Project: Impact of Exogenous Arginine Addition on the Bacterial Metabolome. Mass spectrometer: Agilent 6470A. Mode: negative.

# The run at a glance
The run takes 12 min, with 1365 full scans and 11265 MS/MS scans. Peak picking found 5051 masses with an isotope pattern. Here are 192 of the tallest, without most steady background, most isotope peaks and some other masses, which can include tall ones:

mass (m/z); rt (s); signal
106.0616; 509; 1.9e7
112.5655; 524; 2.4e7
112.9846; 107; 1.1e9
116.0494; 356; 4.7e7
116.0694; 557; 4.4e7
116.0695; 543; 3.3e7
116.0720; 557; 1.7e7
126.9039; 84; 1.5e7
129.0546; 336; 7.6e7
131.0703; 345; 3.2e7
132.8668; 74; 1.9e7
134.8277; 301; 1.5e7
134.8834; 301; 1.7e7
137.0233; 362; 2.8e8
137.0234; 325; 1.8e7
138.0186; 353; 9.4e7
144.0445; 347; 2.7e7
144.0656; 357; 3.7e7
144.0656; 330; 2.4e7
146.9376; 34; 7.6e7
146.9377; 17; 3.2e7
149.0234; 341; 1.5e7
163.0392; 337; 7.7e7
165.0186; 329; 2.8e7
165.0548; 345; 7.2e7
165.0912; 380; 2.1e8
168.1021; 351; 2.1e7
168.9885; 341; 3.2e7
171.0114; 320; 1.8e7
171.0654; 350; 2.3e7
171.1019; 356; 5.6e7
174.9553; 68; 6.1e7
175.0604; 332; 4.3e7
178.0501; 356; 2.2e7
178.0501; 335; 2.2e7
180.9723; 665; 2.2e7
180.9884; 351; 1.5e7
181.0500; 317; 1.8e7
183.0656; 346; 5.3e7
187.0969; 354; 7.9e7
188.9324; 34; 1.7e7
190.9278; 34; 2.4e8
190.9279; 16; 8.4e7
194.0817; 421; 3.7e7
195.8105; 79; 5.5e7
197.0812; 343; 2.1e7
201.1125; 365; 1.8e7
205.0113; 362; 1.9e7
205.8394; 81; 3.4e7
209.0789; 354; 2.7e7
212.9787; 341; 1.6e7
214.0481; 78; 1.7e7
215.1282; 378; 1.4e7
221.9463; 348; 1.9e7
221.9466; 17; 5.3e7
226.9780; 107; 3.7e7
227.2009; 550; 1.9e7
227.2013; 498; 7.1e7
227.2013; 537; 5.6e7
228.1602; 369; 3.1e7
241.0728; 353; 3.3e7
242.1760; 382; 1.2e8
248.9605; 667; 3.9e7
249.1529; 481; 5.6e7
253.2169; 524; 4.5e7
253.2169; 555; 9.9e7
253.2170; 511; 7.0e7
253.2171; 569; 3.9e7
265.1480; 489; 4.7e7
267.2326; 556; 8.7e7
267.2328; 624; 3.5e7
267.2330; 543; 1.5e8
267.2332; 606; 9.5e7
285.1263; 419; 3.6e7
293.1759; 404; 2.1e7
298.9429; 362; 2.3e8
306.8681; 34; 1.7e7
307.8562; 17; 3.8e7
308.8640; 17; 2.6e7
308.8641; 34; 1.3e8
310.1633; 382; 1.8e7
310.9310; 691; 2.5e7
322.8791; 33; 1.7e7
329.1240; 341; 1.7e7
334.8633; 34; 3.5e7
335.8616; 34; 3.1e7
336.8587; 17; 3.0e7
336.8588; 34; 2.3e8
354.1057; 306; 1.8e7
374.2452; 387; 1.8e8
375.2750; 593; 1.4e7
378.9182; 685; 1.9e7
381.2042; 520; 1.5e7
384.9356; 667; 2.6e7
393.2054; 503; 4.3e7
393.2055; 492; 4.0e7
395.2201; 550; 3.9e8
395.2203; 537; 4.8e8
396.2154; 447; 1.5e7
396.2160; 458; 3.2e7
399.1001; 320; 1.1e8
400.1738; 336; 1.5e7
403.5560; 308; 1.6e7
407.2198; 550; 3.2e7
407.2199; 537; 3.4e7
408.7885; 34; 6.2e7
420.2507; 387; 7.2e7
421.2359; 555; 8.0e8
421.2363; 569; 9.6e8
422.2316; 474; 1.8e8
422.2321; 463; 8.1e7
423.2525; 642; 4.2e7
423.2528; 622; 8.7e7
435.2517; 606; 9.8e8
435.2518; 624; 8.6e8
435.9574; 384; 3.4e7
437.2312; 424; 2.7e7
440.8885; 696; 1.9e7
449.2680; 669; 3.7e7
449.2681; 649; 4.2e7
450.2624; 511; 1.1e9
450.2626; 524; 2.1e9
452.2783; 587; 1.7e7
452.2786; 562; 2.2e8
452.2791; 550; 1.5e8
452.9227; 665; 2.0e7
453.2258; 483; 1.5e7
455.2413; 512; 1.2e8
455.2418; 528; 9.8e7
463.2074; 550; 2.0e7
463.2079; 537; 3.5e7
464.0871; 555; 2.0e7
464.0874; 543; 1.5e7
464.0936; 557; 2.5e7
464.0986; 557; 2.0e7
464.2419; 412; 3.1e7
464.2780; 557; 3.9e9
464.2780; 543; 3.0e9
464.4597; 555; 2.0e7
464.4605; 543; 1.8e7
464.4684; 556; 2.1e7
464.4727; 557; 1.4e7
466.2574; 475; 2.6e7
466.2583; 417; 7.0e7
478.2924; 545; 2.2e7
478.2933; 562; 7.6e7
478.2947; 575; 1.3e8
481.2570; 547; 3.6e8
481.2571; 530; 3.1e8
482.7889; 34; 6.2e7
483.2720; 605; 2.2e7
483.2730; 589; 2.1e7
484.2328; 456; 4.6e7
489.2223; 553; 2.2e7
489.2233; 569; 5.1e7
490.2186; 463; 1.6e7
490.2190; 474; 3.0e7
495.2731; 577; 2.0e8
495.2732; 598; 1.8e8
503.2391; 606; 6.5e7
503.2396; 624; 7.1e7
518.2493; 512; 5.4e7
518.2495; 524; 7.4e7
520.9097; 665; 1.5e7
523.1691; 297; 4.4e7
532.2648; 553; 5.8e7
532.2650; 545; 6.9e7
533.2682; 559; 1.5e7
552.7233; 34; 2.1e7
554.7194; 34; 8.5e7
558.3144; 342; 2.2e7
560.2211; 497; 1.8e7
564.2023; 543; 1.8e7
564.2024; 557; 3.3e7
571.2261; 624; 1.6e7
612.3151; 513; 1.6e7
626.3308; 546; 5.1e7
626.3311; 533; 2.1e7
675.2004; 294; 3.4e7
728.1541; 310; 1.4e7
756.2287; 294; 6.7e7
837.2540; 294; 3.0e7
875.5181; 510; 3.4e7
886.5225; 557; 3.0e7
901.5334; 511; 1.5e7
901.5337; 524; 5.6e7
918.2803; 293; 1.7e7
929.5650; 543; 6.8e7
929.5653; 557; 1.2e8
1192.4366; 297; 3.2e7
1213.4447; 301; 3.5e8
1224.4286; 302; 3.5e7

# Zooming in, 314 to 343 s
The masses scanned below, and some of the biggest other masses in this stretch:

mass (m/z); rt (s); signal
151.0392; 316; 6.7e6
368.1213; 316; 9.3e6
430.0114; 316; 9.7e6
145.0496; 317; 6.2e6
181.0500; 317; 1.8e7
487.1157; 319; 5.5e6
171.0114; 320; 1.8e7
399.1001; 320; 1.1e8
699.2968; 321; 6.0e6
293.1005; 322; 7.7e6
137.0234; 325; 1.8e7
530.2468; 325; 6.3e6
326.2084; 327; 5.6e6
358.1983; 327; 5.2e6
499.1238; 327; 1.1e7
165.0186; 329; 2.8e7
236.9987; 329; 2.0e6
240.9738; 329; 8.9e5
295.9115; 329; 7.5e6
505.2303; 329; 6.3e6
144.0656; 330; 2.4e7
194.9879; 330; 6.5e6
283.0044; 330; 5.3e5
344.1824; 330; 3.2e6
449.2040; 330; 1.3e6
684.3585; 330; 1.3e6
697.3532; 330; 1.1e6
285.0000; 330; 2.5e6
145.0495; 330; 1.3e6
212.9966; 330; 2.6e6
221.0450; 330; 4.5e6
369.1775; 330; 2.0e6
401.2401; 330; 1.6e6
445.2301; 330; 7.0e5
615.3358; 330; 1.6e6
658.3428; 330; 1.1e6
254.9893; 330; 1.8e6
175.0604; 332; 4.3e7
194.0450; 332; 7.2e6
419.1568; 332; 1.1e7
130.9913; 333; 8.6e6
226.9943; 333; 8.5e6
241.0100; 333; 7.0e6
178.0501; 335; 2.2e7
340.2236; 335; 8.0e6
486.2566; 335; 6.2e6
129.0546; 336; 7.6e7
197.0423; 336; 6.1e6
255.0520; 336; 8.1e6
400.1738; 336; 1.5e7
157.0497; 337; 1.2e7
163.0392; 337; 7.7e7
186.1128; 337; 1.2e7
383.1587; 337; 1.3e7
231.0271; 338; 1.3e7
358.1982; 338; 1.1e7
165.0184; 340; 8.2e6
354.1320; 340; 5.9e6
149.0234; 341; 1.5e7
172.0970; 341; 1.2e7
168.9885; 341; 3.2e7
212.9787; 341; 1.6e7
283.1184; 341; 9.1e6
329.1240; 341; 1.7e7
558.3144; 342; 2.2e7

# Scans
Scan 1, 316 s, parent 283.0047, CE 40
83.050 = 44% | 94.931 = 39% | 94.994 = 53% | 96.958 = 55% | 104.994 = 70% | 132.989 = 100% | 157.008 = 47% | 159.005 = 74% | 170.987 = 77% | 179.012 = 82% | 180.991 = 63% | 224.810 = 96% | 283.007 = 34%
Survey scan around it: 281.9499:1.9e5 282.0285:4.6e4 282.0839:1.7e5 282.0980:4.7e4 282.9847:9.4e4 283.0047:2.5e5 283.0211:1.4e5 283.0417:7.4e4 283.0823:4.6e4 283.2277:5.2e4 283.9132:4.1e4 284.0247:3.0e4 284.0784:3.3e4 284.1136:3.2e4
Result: Ion formula probably C7H5F6O5-. Another ion of the same compound would help confirm this. The spectrum may be mixed.
Fragment ions:
- 104.994 = C4F3-
- 132.989 = C5F3O-
- 157.008 = C5H2F5-
- 159.005 = C4H3F4O2-
- 179.012 = C4H4F5O2-

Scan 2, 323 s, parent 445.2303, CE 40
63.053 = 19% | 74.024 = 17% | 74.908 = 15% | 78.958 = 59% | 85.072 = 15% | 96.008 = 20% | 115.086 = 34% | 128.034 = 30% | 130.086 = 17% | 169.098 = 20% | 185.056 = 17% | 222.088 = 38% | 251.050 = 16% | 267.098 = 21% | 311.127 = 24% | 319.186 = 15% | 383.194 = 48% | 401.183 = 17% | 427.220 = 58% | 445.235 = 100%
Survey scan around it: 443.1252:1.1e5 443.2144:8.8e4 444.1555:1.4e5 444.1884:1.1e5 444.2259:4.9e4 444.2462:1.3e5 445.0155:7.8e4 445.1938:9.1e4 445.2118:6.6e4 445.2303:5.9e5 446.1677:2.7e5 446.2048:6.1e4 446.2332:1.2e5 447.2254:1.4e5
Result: Losses from the precursor: H2O to 427.220. Tentative formulas, best first: C17H38N2O9P- 0.49.

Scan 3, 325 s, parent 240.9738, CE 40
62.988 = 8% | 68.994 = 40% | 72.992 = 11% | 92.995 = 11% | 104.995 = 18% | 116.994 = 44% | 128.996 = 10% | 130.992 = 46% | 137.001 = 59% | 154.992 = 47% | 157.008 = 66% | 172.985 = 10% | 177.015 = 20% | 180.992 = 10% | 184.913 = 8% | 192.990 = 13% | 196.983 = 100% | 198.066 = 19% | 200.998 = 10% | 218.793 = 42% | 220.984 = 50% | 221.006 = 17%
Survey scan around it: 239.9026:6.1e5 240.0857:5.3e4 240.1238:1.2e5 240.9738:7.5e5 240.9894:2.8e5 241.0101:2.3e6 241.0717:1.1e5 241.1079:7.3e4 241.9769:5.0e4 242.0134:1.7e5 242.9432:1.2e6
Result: Ion formula probably C5F7O3-. The spectrum may be mixed.

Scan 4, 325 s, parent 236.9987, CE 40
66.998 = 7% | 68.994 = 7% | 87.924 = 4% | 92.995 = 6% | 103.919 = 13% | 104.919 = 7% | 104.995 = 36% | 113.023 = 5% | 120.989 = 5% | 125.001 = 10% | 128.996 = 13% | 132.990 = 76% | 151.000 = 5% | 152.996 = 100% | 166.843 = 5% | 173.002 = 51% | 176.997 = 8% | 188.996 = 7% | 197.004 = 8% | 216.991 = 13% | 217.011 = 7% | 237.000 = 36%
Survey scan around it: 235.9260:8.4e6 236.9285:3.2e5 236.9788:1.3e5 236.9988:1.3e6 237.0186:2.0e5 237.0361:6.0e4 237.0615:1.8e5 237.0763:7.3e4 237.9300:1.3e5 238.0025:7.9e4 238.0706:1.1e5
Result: Ion formula C6H3F6O3-; adduct and structure open.
Fragment ions:
- 66.998 = C4F-
- 68.994 = CF3-
- 92.995 = C3F3-
- 104.995 = C4F3-
- 120.989 = C4F3O-
- 132.990 = C5F3O-
- 151.000 = C5H2F3O2- (loss of CHF3O)
- 152.996 = C5HF4O- (loss of CH2F2O2)
- 173.002 = C5H2F5O- (loss of CHFO2)
- 176.997 = C4H2F5O2- (loss of C2HFO)
- 188.996 = C5H2F5O2- (loss of CHFO)
- 216.991 = C6H2F5O3- (loss of HF)
- 237.000 = precursor

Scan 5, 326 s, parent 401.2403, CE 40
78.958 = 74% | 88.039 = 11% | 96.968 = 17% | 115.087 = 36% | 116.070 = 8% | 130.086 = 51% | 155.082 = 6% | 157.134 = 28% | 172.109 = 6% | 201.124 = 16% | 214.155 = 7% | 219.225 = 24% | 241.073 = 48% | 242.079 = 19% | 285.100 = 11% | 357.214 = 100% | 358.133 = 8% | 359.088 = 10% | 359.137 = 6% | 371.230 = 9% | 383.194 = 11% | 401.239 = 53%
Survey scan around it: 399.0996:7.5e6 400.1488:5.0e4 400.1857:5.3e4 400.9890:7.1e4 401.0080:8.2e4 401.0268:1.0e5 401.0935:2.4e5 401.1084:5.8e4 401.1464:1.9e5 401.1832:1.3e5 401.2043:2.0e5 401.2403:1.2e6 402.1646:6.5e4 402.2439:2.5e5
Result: C18H33N4O6-; most likely C18H34N4O6 as [M-H]-. No structure assigned.
Fragment ions:
- 88.039 = C3H6NO2-
- 115.087 = C5H11N2O-
- 116.070 = C5H10NO2-
- 130.086 = C6H12NO2-
- 155.082 = C7H11N2O2-
- 157.134 = C8H17N2O-
- 172.109 = C7H14N3O2-
- 201.124 = C9H17N2O3-
- 214.155 = C10H20N3O2-
- 357.214 = C16H29N4O5- (loss of C2H4O)
- 371.230 = C17H31N4O5- (loss of CH2O)
- 401.239 = precursor

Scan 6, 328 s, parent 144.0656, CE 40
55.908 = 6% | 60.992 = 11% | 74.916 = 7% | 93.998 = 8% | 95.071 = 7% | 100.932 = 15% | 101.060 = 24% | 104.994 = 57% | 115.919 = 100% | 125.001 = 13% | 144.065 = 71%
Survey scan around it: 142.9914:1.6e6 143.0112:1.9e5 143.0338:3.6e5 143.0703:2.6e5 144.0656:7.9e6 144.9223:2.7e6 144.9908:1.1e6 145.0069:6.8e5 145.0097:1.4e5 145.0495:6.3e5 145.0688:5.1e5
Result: Ion formula probably C6H10NO3-. The call may need more than this one scan. Some main peaks are unassigned, so the spectrum may be mixed.

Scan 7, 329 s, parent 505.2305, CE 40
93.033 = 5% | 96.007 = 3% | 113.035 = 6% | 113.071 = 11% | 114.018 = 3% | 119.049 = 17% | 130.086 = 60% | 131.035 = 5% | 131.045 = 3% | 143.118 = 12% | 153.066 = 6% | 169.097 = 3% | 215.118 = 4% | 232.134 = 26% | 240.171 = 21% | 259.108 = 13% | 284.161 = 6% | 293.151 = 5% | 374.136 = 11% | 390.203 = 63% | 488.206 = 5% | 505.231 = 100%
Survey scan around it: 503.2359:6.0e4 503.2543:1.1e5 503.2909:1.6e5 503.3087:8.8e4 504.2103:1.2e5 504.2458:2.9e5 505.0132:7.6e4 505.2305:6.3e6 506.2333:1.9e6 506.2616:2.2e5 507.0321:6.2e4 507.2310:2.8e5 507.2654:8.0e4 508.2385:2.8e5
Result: C24H33N4O8-; most likely C24H34N4O8 as [M-H]-. No structure assigned.
Fragment ions:
- 93.033 = C6H5O-
- 113.035 = C4H5N2O2-
- 113.071 = C5H9N2O-
- 119.049 = C8H7O-
- 130.086 = C6H12NO2-
- 131.045 = C4H7N2O3-
- 143.118 = C7H15N2O-
- 153.066 = C7H9N2O2-
- 169.097 = C8H13N2O2-
- 215.118 = C13H15N2O-
- 232.134 = C14H18NO2-
- 240.171 = C12H22N3O2-
- 259.108 = C14H15N2O3-
- 284.161 = C13H22N3O4-
- 293.151 = C15H21N2O4-
- 390.203 = C20H28N3O5-
- 488.206 = C24H30N3O8- (loss of NH3)
- 505.231 = precursor

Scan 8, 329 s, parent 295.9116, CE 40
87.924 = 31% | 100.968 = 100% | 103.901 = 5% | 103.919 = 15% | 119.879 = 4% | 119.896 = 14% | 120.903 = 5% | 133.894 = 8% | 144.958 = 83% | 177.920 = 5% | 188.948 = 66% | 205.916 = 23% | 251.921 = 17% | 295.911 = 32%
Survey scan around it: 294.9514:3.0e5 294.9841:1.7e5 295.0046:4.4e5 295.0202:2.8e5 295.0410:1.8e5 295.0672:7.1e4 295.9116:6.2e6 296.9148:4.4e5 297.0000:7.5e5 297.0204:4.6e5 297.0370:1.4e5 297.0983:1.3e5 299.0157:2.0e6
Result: Reads as inorganic or metal-containing ion.

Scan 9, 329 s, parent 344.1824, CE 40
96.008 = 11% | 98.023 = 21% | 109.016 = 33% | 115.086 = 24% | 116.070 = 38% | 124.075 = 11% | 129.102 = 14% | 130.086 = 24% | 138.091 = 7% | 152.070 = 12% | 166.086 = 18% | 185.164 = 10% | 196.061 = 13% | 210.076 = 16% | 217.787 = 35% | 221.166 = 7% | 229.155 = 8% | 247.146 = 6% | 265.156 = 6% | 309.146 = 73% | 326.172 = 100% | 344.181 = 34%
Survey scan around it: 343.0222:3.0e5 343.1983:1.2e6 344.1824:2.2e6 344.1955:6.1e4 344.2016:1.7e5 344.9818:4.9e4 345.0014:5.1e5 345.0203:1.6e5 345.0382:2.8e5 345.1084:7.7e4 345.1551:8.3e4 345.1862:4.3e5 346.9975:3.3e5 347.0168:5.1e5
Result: C15H26N3O6-; most likely C15H27N3O6 as [M-H]-. No structure assigned.
Fragment ions:
- 96.008 = C4H2NO2-
- 98.023 = C4H4NO2-
- 115.086 = C5H11N2O-
- 116.070 = C5H10NO2-
- 124.075 = C7H10NO-
- 129.102 = C6H13N2O-
- 130.086 = C6H12NO2-
- 138.091 = C8H12NO-
- 152.070 = C8H10NO2-
- 166.086 = C9H12NO2-
- 185.164 = C10H21N2O-
- 196.061 = C9H10NO4-
- 210.076 = C10H12NO4-
- 221.166 = C13H21N2O-
- 229.155 = C11H21N2O3-
- 247.146 = C14H19N2O2-
- 265.156 = C14H21N2O3- (loss of CH5NO3)
- 309.146 = C15H21N2O5- (loss of H2O + NH3)
- 326.172 = C15H24N3O5- (loss of H2O)
- 344.181 = precursor

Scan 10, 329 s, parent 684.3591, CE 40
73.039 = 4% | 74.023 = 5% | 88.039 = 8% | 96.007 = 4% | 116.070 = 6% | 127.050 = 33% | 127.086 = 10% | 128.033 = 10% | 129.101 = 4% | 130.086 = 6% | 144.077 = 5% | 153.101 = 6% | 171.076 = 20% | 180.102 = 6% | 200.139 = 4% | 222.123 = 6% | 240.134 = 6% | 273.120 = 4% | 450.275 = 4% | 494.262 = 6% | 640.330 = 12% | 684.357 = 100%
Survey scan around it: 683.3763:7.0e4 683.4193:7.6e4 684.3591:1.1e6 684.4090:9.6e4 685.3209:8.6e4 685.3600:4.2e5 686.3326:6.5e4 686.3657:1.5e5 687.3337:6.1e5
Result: No confident match or formula.

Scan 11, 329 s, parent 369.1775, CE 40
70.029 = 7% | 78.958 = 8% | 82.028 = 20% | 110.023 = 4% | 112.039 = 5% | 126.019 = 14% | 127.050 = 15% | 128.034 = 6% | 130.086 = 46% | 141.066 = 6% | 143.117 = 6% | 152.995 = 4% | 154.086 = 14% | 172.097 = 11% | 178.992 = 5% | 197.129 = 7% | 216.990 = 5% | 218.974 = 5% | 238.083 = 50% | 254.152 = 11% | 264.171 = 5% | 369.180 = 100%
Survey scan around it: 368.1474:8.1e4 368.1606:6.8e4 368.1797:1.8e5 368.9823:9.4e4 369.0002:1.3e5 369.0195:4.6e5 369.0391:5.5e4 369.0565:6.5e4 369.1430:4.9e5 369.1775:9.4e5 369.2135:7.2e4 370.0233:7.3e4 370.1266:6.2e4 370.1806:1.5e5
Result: Tentative formulas, best first: C16H25N4O6- 0.19. The spectrum may be mixed.

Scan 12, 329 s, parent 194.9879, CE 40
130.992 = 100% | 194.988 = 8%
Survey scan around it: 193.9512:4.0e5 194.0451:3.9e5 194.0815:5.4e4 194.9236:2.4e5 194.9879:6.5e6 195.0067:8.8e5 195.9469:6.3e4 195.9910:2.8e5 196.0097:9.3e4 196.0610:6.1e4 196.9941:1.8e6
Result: Ion formula probably C4HF6O2-.
Possible structures for C4H2F6O2 [M-H]- (probability):
- 3,3,3-trifluoro-2-(trifluoromethyl)propanoic acid, O=C(O)C(C(F)(F)F)C(F)(F)F 28%
- not listed 72%
Fragment ions:
- 130.992 = C3F5- (loss of CHFO2)
- 194.988 = precursor

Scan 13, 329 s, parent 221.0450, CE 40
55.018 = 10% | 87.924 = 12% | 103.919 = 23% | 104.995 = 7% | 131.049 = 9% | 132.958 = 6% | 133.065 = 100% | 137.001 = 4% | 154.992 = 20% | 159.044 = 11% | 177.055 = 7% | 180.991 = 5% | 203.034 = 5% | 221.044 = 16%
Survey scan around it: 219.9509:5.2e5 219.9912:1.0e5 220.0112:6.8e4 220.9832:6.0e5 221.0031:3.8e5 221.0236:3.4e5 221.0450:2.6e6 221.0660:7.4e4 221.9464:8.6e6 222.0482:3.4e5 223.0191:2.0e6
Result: C11H9O5-; most likely C11H10O5 as [M-H]-. No structure assigned.
Possible structures for C11H10O5 [M-H]- (probability):
- 2-Succinylbenzoate, O=C(O)CCC(=O)c1ccccc1C(=O)O 10%
- not listed 90%
Fragment ions:
- 55.018 = C3H3O-
- 131.049 = C9H7O- (loss of C2H2O4)
- 133.065 = C9H9O- (loss of C2O4)
- 159.044 = C10H7O2- (loss of CH2O3)
- 177.055 = C10H9O3- (loss of CO2)
- 203.034 = C11H7O4- (loss of H2O)
- 221.044 = precursor

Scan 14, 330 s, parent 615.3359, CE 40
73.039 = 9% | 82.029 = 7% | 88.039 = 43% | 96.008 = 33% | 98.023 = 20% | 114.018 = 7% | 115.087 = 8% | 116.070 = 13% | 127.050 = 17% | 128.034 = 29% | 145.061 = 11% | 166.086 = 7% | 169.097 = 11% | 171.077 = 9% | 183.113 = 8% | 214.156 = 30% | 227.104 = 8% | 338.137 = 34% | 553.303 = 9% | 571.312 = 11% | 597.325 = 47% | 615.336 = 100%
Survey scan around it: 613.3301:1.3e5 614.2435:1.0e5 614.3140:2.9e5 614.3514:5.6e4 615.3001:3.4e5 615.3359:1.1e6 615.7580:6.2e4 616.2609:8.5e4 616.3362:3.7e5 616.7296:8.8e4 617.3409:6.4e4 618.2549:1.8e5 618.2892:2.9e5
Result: Losses from the precursor: H2O to 597.325.

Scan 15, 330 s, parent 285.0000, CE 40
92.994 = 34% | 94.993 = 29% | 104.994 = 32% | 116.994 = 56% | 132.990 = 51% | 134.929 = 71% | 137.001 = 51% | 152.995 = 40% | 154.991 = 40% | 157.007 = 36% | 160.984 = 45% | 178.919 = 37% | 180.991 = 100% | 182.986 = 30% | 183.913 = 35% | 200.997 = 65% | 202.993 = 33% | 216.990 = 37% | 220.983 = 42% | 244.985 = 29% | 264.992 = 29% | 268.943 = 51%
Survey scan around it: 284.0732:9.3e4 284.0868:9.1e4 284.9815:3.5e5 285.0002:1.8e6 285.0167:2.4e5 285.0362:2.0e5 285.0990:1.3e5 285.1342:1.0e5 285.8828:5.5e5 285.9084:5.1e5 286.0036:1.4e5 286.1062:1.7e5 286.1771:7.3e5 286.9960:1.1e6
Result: Ion formula C7H4F7O4-; adduct and structure open. A better scan would help confirm this.
Fragment ions:
- 92.994 = C3F3-
- 104.994 = C4F3-
- 116.994 = C5F3-
- 132.990 = C5F3O-
- 157.007 = C5H2F5-
- 220.983 = C6F7O- (loss of CH2O2 + H2O)
- 264.992 = C7H3F6O4- (loss of HF)

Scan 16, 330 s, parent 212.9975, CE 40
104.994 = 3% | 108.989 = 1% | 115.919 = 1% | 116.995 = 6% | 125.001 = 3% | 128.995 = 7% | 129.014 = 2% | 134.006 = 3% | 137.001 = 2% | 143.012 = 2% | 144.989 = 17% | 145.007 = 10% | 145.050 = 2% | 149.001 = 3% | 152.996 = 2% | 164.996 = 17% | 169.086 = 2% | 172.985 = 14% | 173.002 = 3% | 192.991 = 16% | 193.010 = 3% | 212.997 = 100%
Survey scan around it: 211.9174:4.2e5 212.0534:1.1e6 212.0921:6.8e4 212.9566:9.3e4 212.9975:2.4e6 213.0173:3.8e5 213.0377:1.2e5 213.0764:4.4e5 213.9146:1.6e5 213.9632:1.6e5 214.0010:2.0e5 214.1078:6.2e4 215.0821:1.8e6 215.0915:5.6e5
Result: C7H2F5O2-; most likely C7H3F5O2 as [M-H]-. No structure assigned.
Fragment ions:
- 104.994 = C4F3-
- 108.989 = C3F3O-
- 116.995 = C5F3- (loss of C2H2F2O2)
- 125.001 = C4HF4- (loss of C3HFO2)
- 137.001 = C5HF4- (loss of C2HFO2)
- 149.001 = C6HF4- (loss of CHFO2)
- 152.996 = C5HF4O- (loss of C2HFO)
- 192.991 = C7HF4O2- (loss of HF)
- 212.997 = precursor

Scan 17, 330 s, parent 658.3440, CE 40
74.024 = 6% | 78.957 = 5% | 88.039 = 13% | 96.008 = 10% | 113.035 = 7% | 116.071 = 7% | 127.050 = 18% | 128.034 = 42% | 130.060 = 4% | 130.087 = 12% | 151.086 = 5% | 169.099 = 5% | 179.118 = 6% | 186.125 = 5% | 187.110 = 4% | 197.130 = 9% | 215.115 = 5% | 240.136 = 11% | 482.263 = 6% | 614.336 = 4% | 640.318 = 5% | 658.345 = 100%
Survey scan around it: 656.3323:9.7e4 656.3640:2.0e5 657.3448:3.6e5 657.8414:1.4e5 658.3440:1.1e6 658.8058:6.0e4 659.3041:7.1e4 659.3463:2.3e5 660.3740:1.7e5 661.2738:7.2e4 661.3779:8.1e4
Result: No confident match or formula.

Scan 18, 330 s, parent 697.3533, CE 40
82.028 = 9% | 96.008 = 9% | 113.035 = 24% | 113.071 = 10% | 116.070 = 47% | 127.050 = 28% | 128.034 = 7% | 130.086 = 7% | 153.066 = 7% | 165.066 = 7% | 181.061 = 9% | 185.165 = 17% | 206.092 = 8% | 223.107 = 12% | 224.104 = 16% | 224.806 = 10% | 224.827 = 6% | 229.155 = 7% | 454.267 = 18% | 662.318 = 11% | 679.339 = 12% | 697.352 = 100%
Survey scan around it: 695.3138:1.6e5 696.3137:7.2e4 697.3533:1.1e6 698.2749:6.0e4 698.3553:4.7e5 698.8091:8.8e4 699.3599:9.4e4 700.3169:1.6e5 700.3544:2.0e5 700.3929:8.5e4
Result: Losses from the precursor: H2O to 679.339, H2O + NH3 to 662.318. Tentative formulas, best first: C34H53N2O13- 0.25.

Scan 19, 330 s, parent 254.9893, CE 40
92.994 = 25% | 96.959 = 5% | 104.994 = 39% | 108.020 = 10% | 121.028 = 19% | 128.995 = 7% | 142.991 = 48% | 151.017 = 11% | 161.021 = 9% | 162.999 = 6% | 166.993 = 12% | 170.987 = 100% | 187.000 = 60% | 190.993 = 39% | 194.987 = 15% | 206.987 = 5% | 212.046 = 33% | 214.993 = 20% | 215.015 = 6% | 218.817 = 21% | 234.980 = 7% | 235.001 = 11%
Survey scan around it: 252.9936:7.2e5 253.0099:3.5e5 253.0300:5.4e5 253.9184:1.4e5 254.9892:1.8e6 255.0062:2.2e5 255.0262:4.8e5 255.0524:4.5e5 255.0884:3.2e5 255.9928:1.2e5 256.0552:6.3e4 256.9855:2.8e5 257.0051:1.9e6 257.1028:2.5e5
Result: Ion formula probably C6H2F7O3-.
Fragment ions:
- 92.994 = C3F3-
- 104.994 = C4F3-
- 142.991 = C4F5-
- 162.999 = C4HF6- (loss of C2HFO3)
- 190.993 = C5HF6O- (loss of CHFO2)
- 194.987 = C4HF6O2- (loss of C2HFO)
- 206.987 = C5HF6O2- (loss of CHFO)

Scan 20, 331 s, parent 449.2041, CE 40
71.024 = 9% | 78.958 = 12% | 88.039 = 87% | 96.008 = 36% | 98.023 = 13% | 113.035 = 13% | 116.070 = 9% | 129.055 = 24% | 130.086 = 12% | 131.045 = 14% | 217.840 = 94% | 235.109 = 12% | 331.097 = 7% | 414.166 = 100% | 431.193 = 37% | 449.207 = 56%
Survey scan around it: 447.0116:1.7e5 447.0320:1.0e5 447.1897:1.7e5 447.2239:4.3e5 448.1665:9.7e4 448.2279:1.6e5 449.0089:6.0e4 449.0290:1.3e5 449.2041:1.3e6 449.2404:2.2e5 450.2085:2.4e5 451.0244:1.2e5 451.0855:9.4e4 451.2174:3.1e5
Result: Losses from the precursor: H2O to 431.193, H2O + NH3 to 414.166.

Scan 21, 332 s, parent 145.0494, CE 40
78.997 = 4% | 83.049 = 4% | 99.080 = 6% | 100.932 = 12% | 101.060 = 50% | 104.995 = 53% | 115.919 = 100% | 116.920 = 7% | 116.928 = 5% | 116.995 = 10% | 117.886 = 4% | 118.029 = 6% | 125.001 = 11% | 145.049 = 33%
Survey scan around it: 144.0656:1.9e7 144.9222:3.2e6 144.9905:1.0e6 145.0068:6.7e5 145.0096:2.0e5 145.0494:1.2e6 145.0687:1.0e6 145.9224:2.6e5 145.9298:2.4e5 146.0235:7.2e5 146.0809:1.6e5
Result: Ion formula probably C6H9O4-. Some main peaks are unassigned, so the spectrum may be mixed. The spectrum may be mixed.

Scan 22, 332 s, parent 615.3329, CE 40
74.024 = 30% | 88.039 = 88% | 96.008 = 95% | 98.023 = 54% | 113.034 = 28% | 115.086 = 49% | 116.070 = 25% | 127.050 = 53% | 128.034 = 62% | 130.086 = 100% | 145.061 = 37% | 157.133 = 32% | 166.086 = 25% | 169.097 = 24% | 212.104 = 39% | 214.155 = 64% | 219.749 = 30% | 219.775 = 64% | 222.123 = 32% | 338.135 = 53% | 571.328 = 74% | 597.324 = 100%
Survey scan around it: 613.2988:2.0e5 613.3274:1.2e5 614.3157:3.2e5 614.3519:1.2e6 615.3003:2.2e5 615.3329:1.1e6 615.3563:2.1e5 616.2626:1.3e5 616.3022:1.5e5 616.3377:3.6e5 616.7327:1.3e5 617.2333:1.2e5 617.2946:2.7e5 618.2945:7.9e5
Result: Tentative formulas, best first: C36H44FN4O4- 0.79; C39H43N4O3- 0.14. Under C36H44FN4O4-: fragment formulas: 597.324 C36H42FN4O3-, 214.155 C10H20N3O2-, 169.097 C8H13N2O2-, 157.133 C8H17N2O-, 145.061 C5H9N2O3-, 130.086 C6H12NO2-, 128.034 C5H6NO3-, 127.050 C5H7N2O2-, 115.086 C5H11N2O-, 113.034 C4H5N2O2-, 96.008 C4H2NO2-, 88.039 C3H6NO2-, 74.024 C2H4NO2-.

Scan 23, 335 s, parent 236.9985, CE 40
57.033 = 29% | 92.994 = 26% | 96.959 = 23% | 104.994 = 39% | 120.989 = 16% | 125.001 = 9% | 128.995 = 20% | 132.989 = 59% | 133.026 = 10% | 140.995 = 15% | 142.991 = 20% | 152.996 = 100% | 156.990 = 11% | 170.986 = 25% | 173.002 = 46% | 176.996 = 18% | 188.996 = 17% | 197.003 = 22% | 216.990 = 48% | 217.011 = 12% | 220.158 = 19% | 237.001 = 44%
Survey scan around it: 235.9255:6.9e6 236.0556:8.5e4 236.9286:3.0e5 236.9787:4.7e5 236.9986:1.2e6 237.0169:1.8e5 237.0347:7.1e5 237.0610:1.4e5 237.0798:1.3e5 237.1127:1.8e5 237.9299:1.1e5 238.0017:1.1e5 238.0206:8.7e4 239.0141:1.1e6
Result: Ion formula C6H3F6O3-; adduct and structure open.
Fragment ions:
- 92.994 = C3F3-
- 104.994 = C4F3-
- 120.989 = C4F3O-
- 132.989 = C5F3O-
- 142.991 = C4F5- (loss of C2H3FO3)
- 152.996 = C5HF4O- (loss of CH2F2O2)
- 173.002 = C5H2F5O- (loss of CHFO2)
- 176.996 = C4H2F5O2- (loss of C2HFO)
- 188.996 = C5H2F5O2- (loss of CHFO)
- 216.990 = C6H2F5O3- (loss of HF)

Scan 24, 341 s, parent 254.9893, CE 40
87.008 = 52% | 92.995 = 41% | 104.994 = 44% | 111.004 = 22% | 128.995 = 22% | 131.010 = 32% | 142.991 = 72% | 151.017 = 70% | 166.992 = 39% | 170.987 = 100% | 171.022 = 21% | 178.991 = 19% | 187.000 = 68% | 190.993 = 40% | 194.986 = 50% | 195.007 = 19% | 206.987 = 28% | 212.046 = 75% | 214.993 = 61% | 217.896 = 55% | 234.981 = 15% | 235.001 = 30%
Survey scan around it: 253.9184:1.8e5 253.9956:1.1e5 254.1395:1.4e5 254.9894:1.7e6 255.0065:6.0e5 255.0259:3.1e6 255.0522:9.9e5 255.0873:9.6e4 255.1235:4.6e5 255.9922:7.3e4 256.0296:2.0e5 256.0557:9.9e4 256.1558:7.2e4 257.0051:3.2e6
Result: Ion formula probably C6H2F7O3-. A better scan would help confirm this. The spectrum may be mixed.
Fragment ions:
- 92.995 = C3F3-
- 104.994 = C4F3-
- 131.010 = C6H2F3-
- 142.991 = C4F5-
- 190.993 = C5HF6O- (loss of CHFO2)
- 194.986 = C4HF6O2- (loss of C2HFO)
- 206.987 = C5HF6O2- (loss of CHFO)
- 234.981 = C6HF6O3- (loss of HF)

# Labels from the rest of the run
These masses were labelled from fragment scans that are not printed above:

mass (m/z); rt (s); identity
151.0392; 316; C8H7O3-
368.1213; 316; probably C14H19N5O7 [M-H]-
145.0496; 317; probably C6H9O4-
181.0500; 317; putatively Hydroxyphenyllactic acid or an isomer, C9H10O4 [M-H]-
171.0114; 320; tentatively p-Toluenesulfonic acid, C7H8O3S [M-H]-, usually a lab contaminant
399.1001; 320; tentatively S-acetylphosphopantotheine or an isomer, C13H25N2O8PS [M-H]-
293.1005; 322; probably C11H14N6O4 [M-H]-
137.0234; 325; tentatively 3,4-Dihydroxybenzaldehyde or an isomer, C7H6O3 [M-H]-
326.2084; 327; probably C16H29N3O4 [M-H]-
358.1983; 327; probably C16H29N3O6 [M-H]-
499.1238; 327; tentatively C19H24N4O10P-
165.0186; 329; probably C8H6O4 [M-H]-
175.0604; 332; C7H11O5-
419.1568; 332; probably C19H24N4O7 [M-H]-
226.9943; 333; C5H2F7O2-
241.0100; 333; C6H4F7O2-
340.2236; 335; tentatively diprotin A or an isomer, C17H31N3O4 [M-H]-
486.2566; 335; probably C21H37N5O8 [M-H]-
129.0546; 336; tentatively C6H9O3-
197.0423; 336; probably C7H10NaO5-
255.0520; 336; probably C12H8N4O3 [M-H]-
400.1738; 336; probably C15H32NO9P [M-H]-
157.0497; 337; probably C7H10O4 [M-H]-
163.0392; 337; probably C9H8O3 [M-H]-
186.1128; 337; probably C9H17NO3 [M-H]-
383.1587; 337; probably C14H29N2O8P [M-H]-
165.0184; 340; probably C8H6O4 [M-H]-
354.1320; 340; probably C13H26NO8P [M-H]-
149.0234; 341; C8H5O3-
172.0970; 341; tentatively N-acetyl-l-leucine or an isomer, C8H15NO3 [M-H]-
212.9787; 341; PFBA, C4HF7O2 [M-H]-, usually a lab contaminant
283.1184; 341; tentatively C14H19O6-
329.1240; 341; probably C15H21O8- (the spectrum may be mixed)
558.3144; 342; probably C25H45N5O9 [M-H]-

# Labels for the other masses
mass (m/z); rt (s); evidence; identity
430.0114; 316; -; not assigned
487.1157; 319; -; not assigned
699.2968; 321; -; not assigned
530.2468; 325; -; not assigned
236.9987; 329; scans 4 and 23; C6H3F6O3-
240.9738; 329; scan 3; tentatively C5F7O3- (the spectrum may be mixed)
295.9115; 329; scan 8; probably an inorganic or metal-containing ion
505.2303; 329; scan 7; probably C24H34N4O8 [M-H]-
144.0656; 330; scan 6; tentatively C6H10NO3- (the spectrum may be mixed)
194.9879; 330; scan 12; tentatively C4HF6O2-
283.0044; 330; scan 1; tentatively C7H5F6O5- (the spectrum may be mixed)
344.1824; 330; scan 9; probably C15H27N3O6 [M-H]-
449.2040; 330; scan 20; not assigned
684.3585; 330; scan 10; not assigned
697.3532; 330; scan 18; not assigned
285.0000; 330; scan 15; probably C7H4F7O4-
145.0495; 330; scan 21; tentatively C6H9O4- (the spectrum may be mixed)
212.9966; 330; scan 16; probably C7H3F5O2 [M-H]-
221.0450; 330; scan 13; probably C11H10O5 [M-H]-
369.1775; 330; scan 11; not assigned
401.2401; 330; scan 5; probably C18H34N4O6 [M-H]-
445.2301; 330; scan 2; not assigned
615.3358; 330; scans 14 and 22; not assigned
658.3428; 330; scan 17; not assigned
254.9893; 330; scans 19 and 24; tentatively C6H2F7O3-
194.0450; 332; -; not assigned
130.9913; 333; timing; probably an in-source fragment of the molecule that gives 194.9879 (tentatively C4HF6O2-)
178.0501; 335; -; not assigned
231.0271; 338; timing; probably [M-H+HCOONa]- of the molecule that gives 163.0392 (C9H8O3)
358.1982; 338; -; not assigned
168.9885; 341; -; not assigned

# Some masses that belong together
- At 337 s, 2 masses probably come from one molecule, C9H8O3: 163.0392 [M-H]- and 231.0271 [M-H+HCOONa]-.